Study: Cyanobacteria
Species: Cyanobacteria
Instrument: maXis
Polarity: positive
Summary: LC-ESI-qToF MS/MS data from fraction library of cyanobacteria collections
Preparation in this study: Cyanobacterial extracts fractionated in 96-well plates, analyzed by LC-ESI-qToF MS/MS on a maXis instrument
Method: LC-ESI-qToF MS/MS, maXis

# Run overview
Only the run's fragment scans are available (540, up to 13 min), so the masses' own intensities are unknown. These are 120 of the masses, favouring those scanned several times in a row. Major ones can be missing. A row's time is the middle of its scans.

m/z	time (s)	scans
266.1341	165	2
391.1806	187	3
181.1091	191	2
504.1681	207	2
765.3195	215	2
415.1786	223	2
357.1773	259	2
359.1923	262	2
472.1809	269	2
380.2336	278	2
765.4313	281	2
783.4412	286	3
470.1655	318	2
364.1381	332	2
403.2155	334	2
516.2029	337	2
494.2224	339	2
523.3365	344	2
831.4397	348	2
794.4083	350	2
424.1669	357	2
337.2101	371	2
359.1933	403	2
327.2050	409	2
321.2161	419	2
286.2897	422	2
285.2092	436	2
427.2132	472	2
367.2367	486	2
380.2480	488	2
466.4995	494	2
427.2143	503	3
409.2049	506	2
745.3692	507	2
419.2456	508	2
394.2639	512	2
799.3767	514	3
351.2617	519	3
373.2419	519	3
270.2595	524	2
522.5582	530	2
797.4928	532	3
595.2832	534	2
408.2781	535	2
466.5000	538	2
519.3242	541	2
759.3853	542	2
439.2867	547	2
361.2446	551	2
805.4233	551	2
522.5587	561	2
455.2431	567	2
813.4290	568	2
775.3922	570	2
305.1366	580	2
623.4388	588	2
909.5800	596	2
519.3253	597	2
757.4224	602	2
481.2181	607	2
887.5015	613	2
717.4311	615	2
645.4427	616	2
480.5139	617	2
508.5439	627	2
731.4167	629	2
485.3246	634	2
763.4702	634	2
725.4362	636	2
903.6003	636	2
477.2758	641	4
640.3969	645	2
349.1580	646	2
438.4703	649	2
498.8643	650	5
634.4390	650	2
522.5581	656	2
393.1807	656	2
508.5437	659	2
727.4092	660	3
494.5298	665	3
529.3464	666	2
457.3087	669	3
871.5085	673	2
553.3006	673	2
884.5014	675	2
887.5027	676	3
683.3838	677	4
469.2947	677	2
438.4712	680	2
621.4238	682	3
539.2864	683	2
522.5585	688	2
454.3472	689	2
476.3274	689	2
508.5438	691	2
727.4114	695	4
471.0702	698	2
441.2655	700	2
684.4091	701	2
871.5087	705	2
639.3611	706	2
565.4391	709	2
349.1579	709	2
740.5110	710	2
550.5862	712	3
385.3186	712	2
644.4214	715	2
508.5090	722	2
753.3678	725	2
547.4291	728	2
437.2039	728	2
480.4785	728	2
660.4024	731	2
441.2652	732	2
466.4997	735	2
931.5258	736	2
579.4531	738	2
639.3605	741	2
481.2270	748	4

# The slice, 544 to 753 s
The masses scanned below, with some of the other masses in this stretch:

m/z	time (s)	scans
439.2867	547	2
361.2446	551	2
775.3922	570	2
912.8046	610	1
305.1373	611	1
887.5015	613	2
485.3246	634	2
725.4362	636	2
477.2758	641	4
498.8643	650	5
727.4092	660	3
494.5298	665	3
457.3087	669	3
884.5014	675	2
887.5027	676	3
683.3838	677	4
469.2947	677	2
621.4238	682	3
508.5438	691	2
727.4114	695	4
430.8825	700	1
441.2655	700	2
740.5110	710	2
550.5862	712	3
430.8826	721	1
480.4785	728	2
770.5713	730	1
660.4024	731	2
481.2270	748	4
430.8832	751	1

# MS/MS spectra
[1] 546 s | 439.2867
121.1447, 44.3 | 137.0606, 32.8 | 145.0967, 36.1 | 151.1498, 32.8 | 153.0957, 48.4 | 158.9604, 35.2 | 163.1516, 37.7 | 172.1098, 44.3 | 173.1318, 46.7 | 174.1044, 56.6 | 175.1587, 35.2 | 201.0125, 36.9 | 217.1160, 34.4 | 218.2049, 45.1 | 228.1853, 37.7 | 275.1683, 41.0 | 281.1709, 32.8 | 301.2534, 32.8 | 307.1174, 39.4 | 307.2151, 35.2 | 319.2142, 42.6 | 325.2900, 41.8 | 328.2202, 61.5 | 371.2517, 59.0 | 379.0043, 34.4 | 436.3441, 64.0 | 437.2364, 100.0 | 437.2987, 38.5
Ion formula probably C29H35N4+.

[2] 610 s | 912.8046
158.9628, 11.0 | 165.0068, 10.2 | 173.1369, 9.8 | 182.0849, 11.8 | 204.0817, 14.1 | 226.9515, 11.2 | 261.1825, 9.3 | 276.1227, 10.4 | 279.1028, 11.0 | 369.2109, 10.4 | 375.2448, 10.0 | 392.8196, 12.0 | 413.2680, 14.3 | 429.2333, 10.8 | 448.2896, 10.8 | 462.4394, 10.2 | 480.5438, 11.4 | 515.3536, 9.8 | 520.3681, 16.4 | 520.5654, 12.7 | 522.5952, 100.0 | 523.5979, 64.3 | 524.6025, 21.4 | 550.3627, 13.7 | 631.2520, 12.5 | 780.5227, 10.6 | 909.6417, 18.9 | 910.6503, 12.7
Ion formula probably C58H106NO6+.

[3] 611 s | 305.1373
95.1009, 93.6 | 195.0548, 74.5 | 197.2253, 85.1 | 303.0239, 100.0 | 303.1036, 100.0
Ion formula probably C17H21O5+. May be an in-source fragment.

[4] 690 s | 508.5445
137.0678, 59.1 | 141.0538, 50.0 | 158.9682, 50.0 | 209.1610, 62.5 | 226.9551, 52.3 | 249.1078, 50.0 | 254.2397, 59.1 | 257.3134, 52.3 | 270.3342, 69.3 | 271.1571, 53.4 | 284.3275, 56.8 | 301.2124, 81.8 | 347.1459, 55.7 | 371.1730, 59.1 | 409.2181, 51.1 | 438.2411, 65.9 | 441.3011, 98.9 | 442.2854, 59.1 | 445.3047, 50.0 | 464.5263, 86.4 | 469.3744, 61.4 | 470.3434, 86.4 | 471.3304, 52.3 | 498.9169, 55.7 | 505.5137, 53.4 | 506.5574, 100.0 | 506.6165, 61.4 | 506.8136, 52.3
Ion formula probably C34H70NO+. This scan alone may not settle the call.

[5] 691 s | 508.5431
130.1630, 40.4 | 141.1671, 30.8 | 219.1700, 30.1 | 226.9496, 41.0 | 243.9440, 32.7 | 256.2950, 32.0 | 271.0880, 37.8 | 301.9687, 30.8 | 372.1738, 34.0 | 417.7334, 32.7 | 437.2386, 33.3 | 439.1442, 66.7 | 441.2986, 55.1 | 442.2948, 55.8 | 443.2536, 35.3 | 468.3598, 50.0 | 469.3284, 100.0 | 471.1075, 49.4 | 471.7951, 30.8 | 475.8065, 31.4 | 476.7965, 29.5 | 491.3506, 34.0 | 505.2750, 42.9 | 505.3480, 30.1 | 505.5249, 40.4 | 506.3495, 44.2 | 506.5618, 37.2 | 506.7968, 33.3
Ion formula probably C34H70NO+. This scan alone may not settle the call.

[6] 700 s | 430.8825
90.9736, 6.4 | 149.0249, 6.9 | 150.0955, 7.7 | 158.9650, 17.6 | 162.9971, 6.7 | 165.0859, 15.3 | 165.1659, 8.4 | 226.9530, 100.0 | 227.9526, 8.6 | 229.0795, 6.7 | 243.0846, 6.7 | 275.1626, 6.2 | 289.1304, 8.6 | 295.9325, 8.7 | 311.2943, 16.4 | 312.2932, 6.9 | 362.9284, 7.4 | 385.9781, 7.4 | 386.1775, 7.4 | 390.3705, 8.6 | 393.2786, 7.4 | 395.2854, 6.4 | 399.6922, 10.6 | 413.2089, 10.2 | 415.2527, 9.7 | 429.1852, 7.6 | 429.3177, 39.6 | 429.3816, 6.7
Reads as inorganic or metal-containing ion. This scan alone may not settle the call.

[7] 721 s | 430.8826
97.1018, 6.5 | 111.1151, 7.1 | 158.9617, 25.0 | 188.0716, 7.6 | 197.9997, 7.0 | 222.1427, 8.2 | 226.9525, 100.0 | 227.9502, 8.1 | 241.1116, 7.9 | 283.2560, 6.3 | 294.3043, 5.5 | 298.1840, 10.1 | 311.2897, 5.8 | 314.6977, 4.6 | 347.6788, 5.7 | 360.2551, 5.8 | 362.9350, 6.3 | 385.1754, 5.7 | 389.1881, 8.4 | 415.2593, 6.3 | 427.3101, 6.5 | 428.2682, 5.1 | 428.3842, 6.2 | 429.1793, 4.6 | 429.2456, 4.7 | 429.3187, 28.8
Reads as inorganic or metal-containing ion. This scan alone may not settle the call.

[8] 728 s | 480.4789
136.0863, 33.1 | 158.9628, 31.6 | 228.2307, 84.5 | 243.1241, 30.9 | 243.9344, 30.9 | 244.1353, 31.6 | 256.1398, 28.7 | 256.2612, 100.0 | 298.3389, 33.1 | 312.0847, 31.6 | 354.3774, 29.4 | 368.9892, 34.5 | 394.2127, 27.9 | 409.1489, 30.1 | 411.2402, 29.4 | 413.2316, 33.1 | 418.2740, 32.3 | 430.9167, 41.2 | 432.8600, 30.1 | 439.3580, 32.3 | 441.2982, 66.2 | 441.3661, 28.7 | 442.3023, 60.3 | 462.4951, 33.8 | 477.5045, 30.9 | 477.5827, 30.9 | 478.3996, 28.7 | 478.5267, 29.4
Tentatively the lipid Cer 31:0;O2 (C31H63NO3, [M+H-H2O]+).

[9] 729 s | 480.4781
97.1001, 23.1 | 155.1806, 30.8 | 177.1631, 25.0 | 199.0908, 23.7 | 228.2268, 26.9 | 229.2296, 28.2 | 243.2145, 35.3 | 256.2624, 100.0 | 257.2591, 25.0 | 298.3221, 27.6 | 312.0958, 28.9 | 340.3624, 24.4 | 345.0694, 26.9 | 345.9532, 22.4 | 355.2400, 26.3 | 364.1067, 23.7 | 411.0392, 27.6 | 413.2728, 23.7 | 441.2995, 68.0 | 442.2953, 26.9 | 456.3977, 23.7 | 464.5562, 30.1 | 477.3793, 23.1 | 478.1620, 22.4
Tentatively the lipid Cer 31:0;O2 (C31H63NO3, [M+H-H2O]+).

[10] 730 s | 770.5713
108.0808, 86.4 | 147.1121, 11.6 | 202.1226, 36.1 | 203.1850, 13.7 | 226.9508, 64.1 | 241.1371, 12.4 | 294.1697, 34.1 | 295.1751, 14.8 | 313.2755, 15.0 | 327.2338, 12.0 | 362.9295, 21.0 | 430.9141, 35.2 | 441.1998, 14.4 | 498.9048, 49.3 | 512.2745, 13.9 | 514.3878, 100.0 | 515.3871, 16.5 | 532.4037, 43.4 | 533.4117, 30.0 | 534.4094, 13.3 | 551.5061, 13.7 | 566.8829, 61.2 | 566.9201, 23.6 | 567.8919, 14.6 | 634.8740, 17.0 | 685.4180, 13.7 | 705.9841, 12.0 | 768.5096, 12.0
Ion formula probably C43H81NO8P+.
Fragment ions:
202.1226 = C13H16NO+
294.1697 = C16H24NO4+
313.2755 = C19H37O3+
327.2338 = C22H31O2+
514.3878 = C25H57NO7P+
515.3871 = C29H56O5P+
533.4117 = C33H58O3P+
551.5061 = C35H67O4+

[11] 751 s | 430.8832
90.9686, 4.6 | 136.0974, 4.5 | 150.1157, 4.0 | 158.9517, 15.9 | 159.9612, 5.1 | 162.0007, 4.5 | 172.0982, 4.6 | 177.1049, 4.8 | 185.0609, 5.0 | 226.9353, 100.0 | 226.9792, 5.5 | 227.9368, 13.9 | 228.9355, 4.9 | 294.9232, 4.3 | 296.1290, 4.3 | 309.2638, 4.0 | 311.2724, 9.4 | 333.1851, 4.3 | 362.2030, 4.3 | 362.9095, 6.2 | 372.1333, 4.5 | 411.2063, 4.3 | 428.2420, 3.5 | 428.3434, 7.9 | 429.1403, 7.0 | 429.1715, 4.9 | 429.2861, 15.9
Reads as inorganic or metal-containing ion. This scan alone may not settle the call.

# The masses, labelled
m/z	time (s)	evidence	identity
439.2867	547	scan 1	tentatively C29H35N4+
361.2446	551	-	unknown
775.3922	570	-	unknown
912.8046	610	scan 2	tentatively C58H106NO6+
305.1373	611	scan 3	tentatively C17H21O5+
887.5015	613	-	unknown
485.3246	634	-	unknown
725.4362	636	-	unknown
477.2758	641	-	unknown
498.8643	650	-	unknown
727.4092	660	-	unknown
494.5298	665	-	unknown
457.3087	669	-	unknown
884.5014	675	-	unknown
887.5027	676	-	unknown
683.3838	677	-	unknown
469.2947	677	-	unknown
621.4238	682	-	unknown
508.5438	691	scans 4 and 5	tentatively C34H70NO+
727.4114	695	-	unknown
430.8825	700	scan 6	probably an inorganic or metal-containing ion
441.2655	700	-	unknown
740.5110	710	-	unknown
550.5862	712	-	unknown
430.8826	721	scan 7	probably an inorganic or metal-containing ion
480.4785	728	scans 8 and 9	tentatively Cer 31:0;O2, C31H63NO3 [M+H-H2O]+
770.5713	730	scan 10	tentatively C43H81NO8P+
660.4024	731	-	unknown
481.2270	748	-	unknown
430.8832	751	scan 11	probably an inorganic or metal-containing ion